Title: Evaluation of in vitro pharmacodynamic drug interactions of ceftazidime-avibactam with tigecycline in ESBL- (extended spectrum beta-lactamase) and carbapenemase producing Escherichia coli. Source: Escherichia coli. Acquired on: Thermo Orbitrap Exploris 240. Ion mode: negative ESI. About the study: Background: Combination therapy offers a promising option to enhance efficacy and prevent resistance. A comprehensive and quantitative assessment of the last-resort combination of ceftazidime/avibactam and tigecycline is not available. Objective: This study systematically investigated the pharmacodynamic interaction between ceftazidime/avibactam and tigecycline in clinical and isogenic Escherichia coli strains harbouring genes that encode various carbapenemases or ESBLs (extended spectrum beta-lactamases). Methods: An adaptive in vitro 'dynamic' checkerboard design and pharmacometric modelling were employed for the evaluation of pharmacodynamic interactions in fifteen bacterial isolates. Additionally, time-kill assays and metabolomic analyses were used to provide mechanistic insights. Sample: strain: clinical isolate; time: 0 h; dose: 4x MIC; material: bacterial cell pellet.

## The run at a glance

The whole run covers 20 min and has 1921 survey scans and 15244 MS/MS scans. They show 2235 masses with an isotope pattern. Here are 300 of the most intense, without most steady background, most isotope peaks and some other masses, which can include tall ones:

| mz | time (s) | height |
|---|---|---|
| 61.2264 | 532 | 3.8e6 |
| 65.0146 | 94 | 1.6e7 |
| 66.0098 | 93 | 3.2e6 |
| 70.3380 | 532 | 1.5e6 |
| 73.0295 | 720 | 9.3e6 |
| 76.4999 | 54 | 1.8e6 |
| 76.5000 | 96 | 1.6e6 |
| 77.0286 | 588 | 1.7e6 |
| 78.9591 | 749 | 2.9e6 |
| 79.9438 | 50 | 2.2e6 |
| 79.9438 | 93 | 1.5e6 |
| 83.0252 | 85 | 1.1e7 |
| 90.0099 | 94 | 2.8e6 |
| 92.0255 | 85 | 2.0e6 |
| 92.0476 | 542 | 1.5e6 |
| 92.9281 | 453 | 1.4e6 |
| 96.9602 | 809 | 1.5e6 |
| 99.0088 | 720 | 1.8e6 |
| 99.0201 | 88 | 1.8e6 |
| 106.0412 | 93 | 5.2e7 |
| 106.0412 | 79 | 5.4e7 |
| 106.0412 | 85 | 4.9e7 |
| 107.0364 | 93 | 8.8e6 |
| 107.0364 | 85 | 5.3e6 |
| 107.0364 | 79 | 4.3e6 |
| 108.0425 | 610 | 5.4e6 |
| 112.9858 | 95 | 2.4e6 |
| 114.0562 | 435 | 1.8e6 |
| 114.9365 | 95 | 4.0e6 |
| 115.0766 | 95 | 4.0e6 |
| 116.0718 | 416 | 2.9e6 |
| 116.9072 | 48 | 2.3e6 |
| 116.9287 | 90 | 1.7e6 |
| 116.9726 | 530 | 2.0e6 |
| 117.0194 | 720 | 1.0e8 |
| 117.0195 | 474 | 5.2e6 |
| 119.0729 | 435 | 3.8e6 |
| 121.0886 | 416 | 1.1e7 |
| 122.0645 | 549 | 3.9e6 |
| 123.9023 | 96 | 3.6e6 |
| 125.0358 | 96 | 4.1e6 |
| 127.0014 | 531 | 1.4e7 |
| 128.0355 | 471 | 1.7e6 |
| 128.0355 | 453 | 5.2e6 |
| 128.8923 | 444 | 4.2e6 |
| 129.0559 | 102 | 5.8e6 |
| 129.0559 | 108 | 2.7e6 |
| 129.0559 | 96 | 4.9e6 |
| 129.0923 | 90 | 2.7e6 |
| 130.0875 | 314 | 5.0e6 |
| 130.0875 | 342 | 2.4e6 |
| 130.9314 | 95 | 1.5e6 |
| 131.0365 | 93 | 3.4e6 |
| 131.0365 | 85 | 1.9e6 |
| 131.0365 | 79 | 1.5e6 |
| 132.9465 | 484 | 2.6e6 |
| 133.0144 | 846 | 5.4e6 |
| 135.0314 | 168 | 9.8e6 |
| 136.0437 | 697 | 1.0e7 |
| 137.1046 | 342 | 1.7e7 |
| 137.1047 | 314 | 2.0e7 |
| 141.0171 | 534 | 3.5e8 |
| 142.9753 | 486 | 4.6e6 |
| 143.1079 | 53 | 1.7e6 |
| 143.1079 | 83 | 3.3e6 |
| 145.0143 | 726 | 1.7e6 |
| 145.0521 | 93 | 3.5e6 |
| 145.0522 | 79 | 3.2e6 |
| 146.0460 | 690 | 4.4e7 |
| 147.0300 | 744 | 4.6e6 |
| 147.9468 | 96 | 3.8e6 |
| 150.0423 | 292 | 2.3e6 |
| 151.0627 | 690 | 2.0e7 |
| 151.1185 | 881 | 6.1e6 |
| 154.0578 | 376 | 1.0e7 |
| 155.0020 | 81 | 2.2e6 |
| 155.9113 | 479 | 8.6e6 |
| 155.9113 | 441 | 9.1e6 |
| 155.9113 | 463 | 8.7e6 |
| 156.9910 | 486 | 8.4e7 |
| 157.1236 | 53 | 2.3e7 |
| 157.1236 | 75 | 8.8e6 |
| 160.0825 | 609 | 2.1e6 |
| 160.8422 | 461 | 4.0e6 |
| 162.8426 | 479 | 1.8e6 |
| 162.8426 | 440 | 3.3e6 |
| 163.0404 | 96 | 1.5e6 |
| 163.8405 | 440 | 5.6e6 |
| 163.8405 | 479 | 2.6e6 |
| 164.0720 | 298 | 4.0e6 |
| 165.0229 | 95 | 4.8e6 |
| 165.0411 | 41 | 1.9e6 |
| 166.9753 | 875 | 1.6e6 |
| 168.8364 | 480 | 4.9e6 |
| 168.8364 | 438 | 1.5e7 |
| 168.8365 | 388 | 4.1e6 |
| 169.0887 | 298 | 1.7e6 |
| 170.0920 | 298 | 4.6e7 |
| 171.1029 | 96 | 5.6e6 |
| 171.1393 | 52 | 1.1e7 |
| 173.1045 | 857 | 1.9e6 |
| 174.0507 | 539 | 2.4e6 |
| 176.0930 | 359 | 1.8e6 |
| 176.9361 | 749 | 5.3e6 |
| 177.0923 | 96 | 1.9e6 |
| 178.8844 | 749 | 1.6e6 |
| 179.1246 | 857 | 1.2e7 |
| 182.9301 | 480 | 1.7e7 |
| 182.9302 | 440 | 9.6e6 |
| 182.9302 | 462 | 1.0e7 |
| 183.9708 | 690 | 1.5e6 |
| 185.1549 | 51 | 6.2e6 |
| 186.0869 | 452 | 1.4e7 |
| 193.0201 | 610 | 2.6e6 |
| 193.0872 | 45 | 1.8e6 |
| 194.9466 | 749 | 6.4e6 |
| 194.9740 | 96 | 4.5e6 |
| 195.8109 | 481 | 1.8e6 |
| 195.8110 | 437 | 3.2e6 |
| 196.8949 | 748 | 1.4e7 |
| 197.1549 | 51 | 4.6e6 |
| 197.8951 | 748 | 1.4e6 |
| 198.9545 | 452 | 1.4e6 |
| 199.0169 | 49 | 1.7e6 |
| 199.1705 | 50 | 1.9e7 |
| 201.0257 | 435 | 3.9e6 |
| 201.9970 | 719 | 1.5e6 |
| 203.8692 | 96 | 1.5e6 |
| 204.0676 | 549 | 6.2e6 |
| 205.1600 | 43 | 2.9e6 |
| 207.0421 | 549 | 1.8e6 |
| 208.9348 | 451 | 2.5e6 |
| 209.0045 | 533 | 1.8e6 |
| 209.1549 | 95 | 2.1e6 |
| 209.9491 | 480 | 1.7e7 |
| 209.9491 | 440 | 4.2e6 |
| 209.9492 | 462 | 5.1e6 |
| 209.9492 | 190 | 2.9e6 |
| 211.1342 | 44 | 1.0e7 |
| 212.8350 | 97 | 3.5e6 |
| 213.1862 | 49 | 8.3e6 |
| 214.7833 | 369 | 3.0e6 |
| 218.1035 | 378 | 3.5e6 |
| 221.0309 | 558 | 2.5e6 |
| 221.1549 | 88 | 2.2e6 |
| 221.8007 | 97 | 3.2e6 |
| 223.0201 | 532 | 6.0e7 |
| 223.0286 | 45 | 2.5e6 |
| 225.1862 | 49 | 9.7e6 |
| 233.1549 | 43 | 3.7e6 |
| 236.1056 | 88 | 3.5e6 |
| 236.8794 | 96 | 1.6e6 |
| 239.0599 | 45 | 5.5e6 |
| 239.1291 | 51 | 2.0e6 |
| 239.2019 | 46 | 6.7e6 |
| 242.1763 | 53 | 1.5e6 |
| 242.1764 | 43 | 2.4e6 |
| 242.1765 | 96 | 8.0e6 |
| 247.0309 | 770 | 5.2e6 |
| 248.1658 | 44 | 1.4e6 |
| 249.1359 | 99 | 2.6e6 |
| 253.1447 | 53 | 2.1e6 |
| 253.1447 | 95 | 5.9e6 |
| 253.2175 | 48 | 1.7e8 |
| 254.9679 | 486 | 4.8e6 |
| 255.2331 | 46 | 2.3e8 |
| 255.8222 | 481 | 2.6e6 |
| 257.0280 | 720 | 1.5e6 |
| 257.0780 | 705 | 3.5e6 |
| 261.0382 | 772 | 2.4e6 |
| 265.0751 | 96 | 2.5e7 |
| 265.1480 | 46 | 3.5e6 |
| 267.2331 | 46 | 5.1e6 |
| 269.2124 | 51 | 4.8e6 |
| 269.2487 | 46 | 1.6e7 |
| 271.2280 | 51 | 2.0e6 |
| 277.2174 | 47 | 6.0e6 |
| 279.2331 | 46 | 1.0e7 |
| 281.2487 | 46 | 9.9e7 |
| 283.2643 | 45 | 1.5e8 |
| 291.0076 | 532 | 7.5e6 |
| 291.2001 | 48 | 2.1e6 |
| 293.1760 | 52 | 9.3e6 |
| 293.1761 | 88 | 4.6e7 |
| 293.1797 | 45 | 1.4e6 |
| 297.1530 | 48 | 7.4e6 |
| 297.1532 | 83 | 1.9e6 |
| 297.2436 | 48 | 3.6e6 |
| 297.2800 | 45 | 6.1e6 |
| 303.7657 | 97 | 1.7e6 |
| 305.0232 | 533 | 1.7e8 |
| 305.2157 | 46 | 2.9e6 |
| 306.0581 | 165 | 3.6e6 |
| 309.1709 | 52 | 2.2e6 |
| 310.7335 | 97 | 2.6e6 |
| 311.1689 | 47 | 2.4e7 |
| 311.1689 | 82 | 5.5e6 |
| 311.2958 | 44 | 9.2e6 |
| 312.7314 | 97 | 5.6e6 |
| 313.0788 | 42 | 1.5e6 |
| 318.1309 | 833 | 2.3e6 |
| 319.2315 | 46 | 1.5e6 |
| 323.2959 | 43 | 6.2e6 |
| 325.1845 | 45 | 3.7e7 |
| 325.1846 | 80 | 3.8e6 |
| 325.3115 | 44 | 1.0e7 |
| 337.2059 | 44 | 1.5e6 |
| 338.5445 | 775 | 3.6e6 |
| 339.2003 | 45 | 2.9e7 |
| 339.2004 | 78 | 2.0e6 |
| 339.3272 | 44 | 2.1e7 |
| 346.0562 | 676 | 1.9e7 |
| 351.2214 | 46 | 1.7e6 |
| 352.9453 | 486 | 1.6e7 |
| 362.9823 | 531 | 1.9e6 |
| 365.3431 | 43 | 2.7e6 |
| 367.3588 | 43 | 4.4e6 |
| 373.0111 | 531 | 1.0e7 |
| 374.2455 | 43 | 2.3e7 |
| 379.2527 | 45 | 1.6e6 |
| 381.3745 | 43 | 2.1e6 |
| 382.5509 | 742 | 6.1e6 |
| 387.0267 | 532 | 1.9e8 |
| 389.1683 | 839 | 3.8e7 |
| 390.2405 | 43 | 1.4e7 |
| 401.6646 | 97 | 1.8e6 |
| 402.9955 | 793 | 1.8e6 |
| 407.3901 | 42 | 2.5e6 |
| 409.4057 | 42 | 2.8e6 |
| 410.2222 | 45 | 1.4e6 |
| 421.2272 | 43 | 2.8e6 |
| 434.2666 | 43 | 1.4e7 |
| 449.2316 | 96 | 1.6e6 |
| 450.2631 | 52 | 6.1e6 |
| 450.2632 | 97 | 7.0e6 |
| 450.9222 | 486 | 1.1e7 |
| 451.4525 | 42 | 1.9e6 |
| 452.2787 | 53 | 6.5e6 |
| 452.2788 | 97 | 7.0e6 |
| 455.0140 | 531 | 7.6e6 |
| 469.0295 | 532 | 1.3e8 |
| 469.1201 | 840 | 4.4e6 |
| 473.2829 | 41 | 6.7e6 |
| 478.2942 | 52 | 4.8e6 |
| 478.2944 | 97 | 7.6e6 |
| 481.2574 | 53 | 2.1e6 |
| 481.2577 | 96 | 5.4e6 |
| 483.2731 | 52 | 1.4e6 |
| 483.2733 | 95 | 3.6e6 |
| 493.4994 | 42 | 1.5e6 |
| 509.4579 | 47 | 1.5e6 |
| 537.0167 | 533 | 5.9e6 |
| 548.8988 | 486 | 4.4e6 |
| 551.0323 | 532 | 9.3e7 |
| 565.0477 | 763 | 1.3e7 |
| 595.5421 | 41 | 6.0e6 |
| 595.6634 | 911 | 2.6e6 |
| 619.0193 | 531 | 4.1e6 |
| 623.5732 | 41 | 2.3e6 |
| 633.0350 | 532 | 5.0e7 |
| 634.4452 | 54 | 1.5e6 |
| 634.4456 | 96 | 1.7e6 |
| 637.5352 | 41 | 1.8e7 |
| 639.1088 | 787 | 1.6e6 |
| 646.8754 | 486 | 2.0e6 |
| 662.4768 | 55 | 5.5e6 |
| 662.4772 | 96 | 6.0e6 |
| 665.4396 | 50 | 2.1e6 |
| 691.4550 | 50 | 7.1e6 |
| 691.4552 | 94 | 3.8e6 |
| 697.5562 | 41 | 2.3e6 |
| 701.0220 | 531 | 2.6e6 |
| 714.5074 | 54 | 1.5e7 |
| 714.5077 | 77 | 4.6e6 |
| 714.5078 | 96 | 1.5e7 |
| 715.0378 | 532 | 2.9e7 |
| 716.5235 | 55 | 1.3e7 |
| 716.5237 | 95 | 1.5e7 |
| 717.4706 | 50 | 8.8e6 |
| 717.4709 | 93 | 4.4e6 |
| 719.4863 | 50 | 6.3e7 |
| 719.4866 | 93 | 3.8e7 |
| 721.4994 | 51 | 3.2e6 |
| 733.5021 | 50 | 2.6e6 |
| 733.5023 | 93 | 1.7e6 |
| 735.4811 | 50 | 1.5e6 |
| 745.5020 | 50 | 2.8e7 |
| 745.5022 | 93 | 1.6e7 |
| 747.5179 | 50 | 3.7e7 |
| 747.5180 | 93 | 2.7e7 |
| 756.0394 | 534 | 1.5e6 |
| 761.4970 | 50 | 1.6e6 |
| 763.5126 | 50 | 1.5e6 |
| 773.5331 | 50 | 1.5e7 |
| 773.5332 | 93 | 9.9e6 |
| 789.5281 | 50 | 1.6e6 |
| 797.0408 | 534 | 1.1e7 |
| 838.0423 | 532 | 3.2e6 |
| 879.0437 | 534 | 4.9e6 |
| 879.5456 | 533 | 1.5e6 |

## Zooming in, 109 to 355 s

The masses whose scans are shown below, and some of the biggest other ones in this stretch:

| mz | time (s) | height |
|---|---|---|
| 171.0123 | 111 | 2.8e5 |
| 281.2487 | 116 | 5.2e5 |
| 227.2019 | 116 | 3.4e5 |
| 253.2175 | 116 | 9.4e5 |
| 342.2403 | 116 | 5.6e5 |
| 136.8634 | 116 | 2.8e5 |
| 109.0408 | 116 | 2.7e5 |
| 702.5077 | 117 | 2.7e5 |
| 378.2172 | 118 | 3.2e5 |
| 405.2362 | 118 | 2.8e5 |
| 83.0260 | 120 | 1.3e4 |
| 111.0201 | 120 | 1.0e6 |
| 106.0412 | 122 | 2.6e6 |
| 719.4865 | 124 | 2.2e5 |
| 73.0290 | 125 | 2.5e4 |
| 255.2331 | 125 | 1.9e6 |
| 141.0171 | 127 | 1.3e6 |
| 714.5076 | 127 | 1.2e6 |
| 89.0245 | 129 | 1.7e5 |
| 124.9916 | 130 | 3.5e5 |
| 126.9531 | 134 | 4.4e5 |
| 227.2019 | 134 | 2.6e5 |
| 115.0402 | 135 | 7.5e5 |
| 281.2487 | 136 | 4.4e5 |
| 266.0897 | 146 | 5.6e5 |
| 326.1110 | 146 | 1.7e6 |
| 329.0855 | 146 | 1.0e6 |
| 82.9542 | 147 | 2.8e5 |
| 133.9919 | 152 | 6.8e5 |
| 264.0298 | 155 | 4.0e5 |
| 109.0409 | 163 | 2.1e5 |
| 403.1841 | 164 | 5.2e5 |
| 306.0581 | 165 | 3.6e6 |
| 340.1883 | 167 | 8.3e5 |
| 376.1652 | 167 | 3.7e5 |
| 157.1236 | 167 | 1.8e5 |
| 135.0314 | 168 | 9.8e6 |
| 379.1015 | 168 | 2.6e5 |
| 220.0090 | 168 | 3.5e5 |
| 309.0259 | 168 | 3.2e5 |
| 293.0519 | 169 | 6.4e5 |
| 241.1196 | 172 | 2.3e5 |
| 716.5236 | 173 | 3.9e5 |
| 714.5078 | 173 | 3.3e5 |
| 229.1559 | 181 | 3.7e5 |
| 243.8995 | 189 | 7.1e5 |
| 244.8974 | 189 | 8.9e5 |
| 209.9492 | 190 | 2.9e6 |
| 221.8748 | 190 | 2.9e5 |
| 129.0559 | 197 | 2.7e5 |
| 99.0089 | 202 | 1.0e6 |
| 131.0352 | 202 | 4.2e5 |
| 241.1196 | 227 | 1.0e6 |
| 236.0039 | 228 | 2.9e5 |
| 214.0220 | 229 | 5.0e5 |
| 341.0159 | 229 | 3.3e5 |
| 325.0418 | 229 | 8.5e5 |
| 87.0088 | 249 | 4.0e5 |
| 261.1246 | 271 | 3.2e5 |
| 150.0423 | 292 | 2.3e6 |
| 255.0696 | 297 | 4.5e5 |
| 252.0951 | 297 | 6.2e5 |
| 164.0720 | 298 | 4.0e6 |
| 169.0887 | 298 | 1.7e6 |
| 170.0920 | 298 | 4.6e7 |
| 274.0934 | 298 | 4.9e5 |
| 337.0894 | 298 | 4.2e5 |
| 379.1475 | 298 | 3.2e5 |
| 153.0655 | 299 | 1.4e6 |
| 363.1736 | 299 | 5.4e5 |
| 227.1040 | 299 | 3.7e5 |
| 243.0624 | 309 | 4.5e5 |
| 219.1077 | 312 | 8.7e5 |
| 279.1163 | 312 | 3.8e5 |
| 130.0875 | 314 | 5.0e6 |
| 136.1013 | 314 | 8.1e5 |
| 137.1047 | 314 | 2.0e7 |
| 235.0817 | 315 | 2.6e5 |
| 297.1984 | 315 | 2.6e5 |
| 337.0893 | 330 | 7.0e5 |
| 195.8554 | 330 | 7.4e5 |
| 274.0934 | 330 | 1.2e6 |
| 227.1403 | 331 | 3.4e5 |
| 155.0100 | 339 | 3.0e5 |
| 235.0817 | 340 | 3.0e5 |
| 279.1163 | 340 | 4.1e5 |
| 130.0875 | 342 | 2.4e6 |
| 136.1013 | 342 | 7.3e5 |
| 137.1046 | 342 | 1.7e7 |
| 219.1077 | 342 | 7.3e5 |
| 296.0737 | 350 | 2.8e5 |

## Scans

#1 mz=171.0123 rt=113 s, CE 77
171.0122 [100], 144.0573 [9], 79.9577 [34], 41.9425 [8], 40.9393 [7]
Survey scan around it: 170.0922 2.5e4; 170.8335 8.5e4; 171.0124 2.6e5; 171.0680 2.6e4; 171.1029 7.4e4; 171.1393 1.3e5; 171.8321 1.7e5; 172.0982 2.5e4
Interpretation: C7H7O3S-; most likely C7H8O3S as [M-H]-. No structure assigned.
Ranked candidates for C7H8O3S [M-H]-:
p-Toluenesulfonic acid, Cc1ccc(S(=O)(=O)O)cc1, p=0.48
Phenylmethanesulfonic acid, O=S(=O)(O)Cc1ccccc1, p=0.14
2-Methylbenzenesulfonic acid, Cc1ccccc1S(=O)(=O)O, p=0.08
none of these, p=0.30

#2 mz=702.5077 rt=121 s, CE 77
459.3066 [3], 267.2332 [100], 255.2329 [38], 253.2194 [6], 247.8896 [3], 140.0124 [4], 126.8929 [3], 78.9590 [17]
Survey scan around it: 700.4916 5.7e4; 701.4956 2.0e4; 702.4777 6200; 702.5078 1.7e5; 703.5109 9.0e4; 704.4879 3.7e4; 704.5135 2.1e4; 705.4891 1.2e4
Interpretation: The fragments point to phosphatidylethanolamine: PE 16:0_17:1, C38H74NO8P, [M-H]-.
Peak formulas, by exact mass:
78.9590: O3P-
140.0124: C2H7NO4P-
255.2329: C16H31O2-
267.2332: C17H31O2-

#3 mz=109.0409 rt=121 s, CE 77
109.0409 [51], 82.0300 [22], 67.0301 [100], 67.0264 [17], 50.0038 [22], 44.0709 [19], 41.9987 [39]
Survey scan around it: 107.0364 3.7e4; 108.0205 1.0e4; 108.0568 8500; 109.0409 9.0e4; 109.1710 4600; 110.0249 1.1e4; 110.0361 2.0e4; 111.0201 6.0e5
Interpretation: C5H5N2O-; most likely C5H6N2O as [M-H]-. No structure assigned.
Peak formulas, by exact mass:
41.9987: CNO-
50.0038: C3N-
67.0301: C3H3N2-
82.0300: C4H4NO-
109.0409: C5H5N2O- precursor
Ranked candidates for C5H6N2O [M-H]-:
1-(1H-pyrazol-4-yl)ethanone, CC(=O)c1cn[nH]c1, p=0.06
1-Acetylimidazole, CC(=O)n1ccnc1, p=0.06
1-(1H-imidazol-5-yl)ethanone, CC(=O)c1cnc[nH]1, p=0.04
N-(1-cyanoethenyl)acetamide, C=C(C#N)NC(C)=O, p=0.04
none of these, p=0.80

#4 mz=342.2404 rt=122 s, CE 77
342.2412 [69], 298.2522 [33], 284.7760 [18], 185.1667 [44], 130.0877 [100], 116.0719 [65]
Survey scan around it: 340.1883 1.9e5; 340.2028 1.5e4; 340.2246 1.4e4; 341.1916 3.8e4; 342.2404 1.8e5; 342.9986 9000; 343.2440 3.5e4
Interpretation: C17H32N3O4-; most likely C17H33N3O4 as [M-H]-. No structure assigned. Likely class: Polypeptides.
Peak formulas, by exact mass:
116.0719: C5H10NO2-
130.0877: C6H12NO2-
185.1667: C10H21N2O-
342.2412: C17H32N3O4- precursor

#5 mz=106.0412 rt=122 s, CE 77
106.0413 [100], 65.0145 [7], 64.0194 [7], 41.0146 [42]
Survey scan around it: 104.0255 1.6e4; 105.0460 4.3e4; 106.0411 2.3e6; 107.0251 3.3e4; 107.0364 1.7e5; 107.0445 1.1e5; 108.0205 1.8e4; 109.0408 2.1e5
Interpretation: C5H4N3-; most likely C5H5N3 as [M-H]-. No structure assigned.
Peak formulas, by exact mass:
64.0194: C4H2N-
65.0145: C3HN2-
106.0413: C5H4N3- precursor
Ranked candidates for C5H5N3 [M-H]-:
5-ethynyl-1H-imidazol-2-amine, C#Cc1cnc(N)[nH]1, p=0.11
CC(CC#N)=NC#N (in silico), p=0.04
none of these, p=0.85

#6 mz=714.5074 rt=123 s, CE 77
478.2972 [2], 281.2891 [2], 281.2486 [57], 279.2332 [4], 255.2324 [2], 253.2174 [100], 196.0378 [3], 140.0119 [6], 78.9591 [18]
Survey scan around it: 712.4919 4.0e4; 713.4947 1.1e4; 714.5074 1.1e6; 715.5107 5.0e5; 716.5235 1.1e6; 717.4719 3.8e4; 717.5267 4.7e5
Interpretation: Lipid: PE 16:1_18:1 (C39H74NO8P, [M-H]-).
Peak formulas, by exact mass:
78.9591: O3P-
140.0119: C2H7NO4P-
253.2174: C16H29O2-
279.2332: C18H31O2-
281.2486: C18H33O2-

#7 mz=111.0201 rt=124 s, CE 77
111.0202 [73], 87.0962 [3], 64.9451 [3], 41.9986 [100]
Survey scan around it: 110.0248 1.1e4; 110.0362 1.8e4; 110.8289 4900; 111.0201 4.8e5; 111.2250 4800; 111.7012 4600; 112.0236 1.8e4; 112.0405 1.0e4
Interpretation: The ion is C4H3N2O2-.
Peak formulas, by exact mass:
41.9986: CNO-
111.0202: C4H3N2O2- precursor

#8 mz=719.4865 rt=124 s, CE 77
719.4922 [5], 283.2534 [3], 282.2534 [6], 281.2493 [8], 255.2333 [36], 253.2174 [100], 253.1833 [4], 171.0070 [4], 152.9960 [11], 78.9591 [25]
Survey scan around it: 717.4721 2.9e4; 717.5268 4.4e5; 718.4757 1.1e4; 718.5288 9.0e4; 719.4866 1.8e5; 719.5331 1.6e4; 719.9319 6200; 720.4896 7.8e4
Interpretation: Fragments are those of a phosphatidylglycerol (or its isomer BMP). Mass fits PG 16:0_16:1, C38H73O10P, as [M-H]-. Double-bond positions are not determined.
Peak formulas, by exact mass:
78.9591: O3P-
152.9960: C3H6O5P-
171.0070: C3H8O6P-
253.2174: C16H29O2-
255.2333: C16H31O2-
281.2493: C18H33O2-
719.4922: C38H72O10P- precursor

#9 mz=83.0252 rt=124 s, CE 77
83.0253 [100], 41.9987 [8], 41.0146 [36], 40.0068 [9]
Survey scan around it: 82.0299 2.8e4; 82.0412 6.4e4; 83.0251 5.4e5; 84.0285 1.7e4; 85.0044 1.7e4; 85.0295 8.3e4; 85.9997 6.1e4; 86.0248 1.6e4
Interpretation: C3H3N2O-; most likely C3H4N2O as [M-H]-. No structure assigned.
Peak formulas, by exact mass:
41.9987: CNO-
83.0253: C3H3N2O- precursor
Ranked candidates for C3H4N2O [M-H]-:
N-cyanoacetamide, CC(=O)NC#N, p=0.24
none of these, p=0.76

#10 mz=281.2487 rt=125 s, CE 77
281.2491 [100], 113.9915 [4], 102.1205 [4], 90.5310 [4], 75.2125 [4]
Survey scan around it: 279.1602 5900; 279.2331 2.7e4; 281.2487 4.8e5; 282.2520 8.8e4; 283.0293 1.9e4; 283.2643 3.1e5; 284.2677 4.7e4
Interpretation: Tentative composition C18H33O2-. This scan alone may not settle the call.

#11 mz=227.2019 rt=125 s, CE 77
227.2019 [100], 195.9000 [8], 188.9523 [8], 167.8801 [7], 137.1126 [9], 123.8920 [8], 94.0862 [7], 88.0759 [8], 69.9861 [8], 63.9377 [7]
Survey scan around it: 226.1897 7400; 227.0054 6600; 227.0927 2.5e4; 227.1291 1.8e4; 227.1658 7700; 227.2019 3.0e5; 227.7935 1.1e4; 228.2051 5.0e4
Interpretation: Tentative composition C14H27O2-. May be an in-source fragment.

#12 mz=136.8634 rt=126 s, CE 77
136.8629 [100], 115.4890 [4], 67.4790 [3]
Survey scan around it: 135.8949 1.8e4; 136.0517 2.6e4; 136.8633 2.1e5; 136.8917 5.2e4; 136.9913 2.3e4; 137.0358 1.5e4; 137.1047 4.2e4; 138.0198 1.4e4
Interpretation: Likely inorganic or metal-containing ion. This scan alone may not settle the call.

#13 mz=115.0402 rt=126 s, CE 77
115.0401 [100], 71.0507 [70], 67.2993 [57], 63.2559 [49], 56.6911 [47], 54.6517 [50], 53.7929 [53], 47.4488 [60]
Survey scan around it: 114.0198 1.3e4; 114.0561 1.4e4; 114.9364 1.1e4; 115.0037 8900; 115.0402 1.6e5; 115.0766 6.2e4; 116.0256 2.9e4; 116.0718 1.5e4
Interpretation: The ion is C5H7O3-. This scan alone may not settle the call. Some main peaks are unassigned, so the spectrum may be mixed.

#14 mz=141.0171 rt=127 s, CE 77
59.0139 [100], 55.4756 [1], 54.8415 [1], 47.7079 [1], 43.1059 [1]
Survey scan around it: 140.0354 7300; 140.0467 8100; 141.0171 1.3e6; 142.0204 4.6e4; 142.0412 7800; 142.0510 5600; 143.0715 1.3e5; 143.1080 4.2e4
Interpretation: Tentative composition C4H6NaO4-. This ion alone may not settle the call.
Peak formulas, by exact mass:
59.0139: C2H3O2-

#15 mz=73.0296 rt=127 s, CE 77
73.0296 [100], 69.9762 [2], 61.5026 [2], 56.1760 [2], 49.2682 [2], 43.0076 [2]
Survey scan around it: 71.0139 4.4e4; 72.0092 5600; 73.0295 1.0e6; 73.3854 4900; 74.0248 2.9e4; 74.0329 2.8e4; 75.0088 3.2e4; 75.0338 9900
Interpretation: Tentative composition C3H5O2-.

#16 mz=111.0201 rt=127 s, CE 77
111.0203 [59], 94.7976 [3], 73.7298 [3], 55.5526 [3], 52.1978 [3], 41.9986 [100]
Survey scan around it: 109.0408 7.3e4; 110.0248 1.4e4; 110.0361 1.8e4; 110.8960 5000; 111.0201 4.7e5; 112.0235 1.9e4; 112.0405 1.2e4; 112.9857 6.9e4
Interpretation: The ion is C4H3N2O2-. This scan alone may not settle the call.
Peak formulas, by exact mass:
41.9986: CNO-
111.0203: C4H3N2O2- precursor

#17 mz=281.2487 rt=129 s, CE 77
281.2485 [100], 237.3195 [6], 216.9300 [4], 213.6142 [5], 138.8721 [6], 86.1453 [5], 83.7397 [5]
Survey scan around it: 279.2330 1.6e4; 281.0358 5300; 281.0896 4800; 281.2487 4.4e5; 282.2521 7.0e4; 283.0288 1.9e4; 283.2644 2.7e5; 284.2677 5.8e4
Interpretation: The ion is C18H33O2-. This scan alone may not settle the call.

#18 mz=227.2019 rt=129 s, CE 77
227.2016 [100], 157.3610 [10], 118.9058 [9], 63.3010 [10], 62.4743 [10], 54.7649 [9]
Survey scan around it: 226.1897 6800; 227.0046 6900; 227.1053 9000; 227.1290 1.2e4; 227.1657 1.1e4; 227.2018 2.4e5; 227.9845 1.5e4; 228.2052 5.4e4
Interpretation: Tentative composition C14H27O2-. This scan alone may not settle the call.

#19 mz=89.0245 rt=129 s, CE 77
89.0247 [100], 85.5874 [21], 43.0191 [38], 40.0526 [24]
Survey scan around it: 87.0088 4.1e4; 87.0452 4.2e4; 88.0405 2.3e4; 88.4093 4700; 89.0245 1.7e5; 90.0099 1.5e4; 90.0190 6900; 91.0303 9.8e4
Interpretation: The ion is C3H5O3-. This scan alone may not settle the call.

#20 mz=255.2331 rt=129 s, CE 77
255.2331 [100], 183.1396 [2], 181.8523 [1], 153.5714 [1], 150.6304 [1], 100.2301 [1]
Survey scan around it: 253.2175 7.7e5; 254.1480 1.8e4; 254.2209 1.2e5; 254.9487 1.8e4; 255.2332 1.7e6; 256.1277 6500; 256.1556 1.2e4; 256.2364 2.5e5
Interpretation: The ion is C16H31O2-. This scan alone may not settle the call.

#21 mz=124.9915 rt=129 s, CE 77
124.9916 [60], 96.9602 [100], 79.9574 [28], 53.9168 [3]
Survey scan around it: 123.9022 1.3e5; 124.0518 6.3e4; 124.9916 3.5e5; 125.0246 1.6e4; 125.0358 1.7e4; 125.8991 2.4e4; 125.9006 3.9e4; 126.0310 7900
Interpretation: [M-H]- of C2H6O4S; a weak lead is Isethionic acid, O=S(=O)(O)CCO or something close to it.
Peak formulas, by exact mass:
96.9602: HO4S-
124.9916: C2H5O4S- precursor
Ranked candidates for C2H6O4S [M-H]-:
Isethionic acid, O=S(=O)(O)CCO, p=0.48
Ethyl sulfate, CCOS(=O)(=O)O, p=0.23
none of these, p=0.29

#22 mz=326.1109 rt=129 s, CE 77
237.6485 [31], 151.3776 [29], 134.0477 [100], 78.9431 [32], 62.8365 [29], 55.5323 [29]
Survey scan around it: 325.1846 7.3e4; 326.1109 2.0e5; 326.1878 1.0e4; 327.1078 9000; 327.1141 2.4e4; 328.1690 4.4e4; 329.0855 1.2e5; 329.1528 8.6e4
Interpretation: Tentative composition C12H16N5O6-.

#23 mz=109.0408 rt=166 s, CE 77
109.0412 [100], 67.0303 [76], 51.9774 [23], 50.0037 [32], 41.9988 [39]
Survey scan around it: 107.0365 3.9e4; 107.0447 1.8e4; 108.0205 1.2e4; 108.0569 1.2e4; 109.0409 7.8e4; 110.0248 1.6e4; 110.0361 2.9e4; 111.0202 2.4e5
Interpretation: C5H5N2O-; most likely C5H6N2O as [M-H]-. No structure assigned.
Peak formulas, by exact mass:
41.9988: CNO-
50.0037: C3N-
67.0303: C3H3N2-
109.0412: C5H5N2O- precursor
Ranked candidates for C5H6N2O [M-H]-:
1-Acetylimidazole, CC(=O)n1ccnc1, p=0.36
1-(1H-imidazol-5-yl)ethenol, C=C(O)c1cnc[nH]1, p=0.04
N-[(Z)-2-cyanoethenyl]acetamide, CC(=O)NC=CC#N, p=0.04
none of these, p=0.56

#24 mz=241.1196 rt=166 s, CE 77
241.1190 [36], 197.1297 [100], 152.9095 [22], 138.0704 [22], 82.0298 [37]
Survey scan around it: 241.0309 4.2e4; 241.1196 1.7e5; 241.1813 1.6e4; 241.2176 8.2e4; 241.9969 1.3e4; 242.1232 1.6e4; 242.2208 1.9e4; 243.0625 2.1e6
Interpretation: C11H17N2O4-; most likely C11H18N2O4 as [M-H]-. No structure assigned.
Peak formulas, by exact mass:
82.0298: C4H4NO-
197.1297: C10H17N2O2-
241.1190: C11H17N2O4- precursor
Ranked candidates for C11H18N2O4 [M-H]-:
Pyroglutamylleucine, CC(C)CC(NC(=O)C1CCC(=O)N1)C(=O)O, p=0.37
PyroglutamylIsoleucine, CCC(C)C(NC(=O)C1CCC(=O)N1)C(=O)O, p=0.04
CC(C)CC1NC(=O)C(CCC(=O)O)NC1=O, p=0.04
none of these, p=0.55

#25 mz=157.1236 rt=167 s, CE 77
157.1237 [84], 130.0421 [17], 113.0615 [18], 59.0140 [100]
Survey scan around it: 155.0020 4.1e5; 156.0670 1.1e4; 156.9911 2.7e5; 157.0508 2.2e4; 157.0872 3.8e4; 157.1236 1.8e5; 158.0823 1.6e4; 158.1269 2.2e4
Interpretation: C9H17O2-; most likely C9H18O2 as [M-H]-. No structure assigned.
Peak formulas, by exact mass:
59.0140: C2H3O2-
113.0615: C6H9O2-
157.1237: C9H17O2- precursor
Ranked candidates for C9H18O2 [M-H]-:
Heptyl acetate, CCCCCCCOC(C)=O, p=0.10
none of these, p=0.90

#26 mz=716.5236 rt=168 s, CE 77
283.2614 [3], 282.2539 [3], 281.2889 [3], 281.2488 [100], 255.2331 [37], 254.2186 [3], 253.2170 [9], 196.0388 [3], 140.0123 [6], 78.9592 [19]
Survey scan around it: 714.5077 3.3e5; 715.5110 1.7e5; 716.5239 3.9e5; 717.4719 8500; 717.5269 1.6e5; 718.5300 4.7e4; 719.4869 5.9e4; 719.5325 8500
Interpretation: PE 16:0_18:1, C39H76NO8P, [M-H]-; phosphatidylethanolamine by its class-specific fragments. Double-bond positions are not determined.
Peak formulas, by exact mass:
78.9592: O3P-
140.0123: C2H7NO4P-
253.2170: C16H29O2-
255.2331: C16H31O2-
281.2488: C18H33O2-

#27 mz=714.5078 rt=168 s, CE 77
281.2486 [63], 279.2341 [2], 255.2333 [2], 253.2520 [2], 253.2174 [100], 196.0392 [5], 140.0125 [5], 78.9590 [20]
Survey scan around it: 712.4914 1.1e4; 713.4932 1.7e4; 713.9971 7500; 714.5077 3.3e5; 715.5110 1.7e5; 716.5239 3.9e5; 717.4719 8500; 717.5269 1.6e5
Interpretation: phosphatidylethanolamine; PE 16:1_18:1; C39H74NO8P; [M-H]-.
Peak formulas, by exact mass:
78.9590: O3P-
140.0125: C2H7NO4P-
196.0392: C5H11NO5P-
253.2174: C16H29O2-
281.2486: C18H33O2-

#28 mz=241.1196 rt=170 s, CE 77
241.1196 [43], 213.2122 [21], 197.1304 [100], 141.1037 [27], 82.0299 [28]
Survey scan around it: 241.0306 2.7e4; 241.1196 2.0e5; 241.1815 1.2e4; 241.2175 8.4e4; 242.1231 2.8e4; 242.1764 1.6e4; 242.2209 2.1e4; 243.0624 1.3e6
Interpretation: C11H17N2O4-; most likely C11H18N2O4 as [M-H]-. No structure assigned. Likely class: Carboxylic acids and derivatives.
Peak formulas, by exact mass:
82.0299: C4H4NO-
141.1037: C7H13N2O-
197.1304: C10H17N2O2-
241.1196: C11H17N2O4- precursor
Ranked candidates for C11H18N2O4 [M-H]-:
Pyroglutamylleucine, CC(C)CC(NC(=O)C1CCC(=O)N1)C(=O)O, p=0.41
PyroglutamylIsoleucine, CCC(C)C(NC(=O)C1CCC(=O)N1)C(=O)O, p=0.28
2-[(5-oxopyrrolidine-2-carbonyl)amino]hexanoic acid, CCCCC(NC(=O)C1CCC(=O)N1)C(=O)O, p=0.05
none of these, p=0.26

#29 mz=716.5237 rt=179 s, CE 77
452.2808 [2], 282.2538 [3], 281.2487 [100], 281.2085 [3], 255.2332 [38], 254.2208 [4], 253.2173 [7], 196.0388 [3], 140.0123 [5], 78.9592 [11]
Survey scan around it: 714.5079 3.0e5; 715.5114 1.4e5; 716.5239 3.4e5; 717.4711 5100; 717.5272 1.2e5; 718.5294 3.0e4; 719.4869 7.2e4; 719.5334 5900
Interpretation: [M-H]- of PE 16:0_18:1, C39H76NO8P (rule-based lipid annotation).
Peak formulas, by exact mass:
78.9592: O3P-
140.0123: C2H7NO4P-
253.2173: C16H29O2-
255.2332: C16H31O2-
281.2487: C18H33O2-

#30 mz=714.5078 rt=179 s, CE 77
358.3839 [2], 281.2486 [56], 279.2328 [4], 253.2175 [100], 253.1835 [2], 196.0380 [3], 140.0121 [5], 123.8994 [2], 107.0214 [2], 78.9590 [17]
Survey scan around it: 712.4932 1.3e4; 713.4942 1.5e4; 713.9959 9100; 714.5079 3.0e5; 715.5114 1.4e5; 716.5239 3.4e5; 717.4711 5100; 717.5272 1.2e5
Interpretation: Fragments are those of a phosphatidylethanolamine. Mass fits PE 16:1_18:1, C39H74NO8P, as [M-H]-.
Peak formulas, by exact mass:
78.9590: O3P-
140.0121: C2H7NO4P-
253.2175: C16H29O2-
279.2328: C18H31O2-
281.2486: C18H33O2-

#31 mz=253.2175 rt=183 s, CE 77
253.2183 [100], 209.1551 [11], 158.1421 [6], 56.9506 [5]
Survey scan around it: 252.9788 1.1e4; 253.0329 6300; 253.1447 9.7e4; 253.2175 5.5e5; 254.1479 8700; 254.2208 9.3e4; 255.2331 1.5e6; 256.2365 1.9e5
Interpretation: The ion is C16H29O2-. May be an in-source fragment.
Peak formulas, by exact mass:
209.1551: C13H21O2-
253.2183: C16H29O2- precursor

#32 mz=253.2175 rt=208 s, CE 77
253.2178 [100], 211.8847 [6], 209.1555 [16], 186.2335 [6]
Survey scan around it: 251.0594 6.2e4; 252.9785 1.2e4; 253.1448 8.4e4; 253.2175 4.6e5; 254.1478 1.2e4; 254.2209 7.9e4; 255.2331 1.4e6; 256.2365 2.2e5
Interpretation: The ion is C16H29O2-. May be an in-source fragment.
Peak formulas, by exact mass:
209.1555: C13H21O2-
253.2178: C16H29O2- precursor

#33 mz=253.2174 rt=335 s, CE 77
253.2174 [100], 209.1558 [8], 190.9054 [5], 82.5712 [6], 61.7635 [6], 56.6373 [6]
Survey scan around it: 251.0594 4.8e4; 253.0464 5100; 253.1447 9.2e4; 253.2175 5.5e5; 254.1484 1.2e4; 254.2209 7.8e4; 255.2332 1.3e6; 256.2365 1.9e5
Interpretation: The ion is C16H29O2-. This scan alone may not settle the call.

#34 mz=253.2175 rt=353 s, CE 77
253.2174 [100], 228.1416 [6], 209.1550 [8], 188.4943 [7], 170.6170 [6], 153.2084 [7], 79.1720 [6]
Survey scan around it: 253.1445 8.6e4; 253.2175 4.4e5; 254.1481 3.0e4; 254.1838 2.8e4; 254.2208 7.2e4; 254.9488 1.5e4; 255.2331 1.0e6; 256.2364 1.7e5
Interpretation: The ion is C16H29O2-. This scan alone may not settle the call.

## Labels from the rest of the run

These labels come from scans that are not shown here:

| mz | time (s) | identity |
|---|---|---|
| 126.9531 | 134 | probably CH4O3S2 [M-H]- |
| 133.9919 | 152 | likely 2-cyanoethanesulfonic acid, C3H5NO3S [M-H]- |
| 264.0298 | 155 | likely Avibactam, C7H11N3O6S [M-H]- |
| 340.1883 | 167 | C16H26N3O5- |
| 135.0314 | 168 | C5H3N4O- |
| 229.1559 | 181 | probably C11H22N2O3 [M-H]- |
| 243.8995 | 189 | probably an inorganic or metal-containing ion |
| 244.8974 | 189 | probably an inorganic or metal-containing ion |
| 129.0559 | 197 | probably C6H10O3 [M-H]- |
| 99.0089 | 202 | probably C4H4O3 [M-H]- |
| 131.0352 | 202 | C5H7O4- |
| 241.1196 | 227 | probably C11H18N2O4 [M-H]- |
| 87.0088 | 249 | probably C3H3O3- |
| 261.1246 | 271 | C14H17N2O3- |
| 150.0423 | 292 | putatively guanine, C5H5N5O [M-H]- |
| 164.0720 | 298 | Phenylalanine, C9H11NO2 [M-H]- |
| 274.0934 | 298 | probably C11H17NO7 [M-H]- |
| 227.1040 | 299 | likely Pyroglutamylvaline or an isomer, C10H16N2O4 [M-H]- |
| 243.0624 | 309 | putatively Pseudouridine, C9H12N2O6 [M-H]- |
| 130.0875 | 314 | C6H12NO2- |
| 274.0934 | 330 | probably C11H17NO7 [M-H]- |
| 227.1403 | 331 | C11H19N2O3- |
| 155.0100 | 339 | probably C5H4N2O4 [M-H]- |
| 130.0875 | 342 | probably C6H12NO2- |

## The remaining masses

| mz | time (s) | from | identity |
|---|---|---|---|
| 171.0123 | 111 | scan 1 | probably C7H8O3S [M-H]- |
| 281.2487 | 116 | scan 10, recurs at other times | tentatively C18H33O2- (perhaps background, or a peak's tail) |
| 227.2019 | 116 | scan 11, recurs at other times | tentatively C14H27O2- (perhaps background, or a peak's tail) |
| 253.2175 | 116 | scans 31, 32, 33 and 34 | C16H29O2- |
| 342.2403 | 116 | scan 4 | probably C17H33N3O4 [M-H]- |
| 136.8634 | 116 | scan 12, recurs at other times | probably an inorganic or metal-containing ion (perhaps background, or a peak's tail) |
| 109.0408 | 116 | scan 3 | probably C5H6N2O [M-H]- |
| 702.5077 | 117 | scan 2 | PE 16:0_17:1, C38H74NO8P [M-H]- |
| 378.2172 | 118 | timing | probably [M+Cl]- of the molecule that gives 342.2403 (C17H33N3O4) |
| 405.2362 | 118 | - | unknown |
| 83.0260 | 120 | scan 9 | probably C3H4N2O [M-H]- |
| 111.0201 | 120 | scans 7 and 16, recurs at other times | C4H3N2O2- (perhaps background, or a peak's tail) |
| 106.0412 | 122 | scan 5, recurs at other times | probably C5H5N3 [M-H]- (perhaps background, or a peak's tail) |
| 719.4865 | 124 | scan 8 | PG 16:0_16:1 or its isomer BMP, C38H73O10P [M-H]- |
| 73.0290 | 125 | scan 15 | tentatively C3H5O2- |
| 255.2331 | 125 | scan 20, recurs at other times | probably C16H31O2- (perhaps background, or a peak's tail) |
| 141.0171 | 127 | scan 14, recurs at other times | tentatively C4H6NaO4- (perhaps background, or a peak's tail) |
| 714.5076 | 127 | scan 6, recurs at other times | PE 16:1_18:1, C39H74NO8P [M-H]- (perhaps background, or a peak's tail) |
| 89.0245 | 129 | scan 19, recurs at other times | probably C3H5O3- (perhaps background, or a peak's tail) |
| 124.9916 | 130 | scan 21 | tentatively Isethionic acid or an isomer, C2H6O4S [M-H]- |
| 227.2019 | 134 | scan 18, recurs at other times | tentatively C14H27O2- (perhaps background, or a peak's tail) |
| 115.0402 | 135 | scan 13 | probably C5H7O3- (the spectrum may be mixed) |
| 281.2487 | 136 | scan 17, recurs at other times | probably C18H33O2- (perhaps background, or a peak's tail) |
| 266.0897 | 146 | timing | probably [M-H]- of the molecule that gives 326.1110 (tentatively C10H13N5O4) |
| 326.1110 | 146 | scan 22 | tentatively C12H16N5O6-, which with 266.0897 and 329.0855 fits [M+CH3COO]- of C10H13N5O4 |
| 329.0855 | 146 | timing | probably [M+NO3]- of the molecule that gives 326.1110 (tentatively C10H13N5O4) |
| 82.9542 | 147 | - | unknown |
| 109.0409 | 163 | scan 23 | probably C5H6N2O [M-H]- |
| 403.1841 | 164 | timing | probably [M+NO3]- of the molecule that gives 340.1883 (C16H27N3O5) |
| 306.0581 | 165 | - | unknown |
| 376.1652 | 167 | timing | probably [M+Cl]- of the molecule that gives 340.1883 (C16H27N3O5) |
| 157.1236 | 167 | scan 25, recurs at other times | probably C9H18O2 [M-H]- (perhaps background, or a peak's tail) |
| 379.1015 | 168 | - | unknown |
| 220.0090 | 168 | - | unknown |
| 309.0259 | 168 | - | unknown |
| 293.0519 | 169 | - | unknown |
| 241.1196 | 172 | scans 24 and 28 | probably C11H18N2O4 [M-H]- |
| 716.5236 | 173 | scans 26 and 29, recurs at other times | PE 16:0_18:1, C39H76NO8P [M-H]- (perhaps background, or a peak's tail) |
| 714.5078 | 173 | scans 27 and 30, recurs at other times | PE 16:1_18:1, C39H74NO8P [M-H]- (perhaps background, or a peak's tail) |
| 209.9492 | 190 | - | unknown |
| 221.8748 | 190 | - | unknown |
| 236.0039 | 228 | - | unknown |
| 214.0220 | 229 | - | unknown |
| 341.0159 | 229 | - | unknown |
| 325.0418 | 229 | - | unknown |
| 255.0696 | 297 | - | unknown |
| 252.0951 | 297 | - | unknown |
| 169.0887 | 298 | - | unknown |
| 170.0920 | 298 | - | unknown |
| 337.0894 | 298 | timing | probably [M+NO3]- of the molecule that gives 274.0934 (C11H17NO7) |
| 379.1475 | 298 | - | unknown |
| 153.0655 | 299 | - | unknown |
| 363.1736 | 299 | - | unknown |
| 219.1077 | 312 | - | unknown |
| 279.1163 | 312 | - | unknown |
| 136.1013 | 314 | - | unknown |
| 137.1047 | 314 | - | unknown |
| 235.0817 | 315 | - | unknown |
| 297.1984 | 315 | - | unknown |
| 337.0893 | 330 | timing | probably [M+NO3]- of the molecule that gives 274.0934 (C11H17NO7) |
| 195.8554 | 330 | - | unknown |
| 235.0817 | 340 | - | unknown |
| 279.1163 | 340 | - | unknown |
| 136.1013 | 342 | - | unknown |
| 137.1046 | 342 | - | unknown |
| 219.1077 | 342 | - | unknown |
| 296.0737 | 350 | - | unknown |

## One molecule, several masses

- At 116 s, 2 masses probably come from one molecule, C17H33N3O4: 342.2403 [M-H]- and 378.2172 [M+Cl]-.
- At 146 s, 3 masses probably come from one molecule, C10H13N5O4: 326.1110 [M+CH3COO]-, 266.0897 [M-H]- and 329.0855 [M+NO3]-.
- At 167 s, 3 masses probably come from one molecule, C16H27N3O5: 340.1883 [M-H]-, 376.1652 [M+Cl]- and 403.1841 [M+NO3]-.
- At 298 s, 2 masses probably come from one molecule, C11H17NO7: 274.0934 [M-H]- and 337.0894 [M+NO3]-.
- At 330 s, 2 masses probably come from one molecule, C11H17NO7: 274.0934 [M-H]- and 337.0893 [M+NO3]-.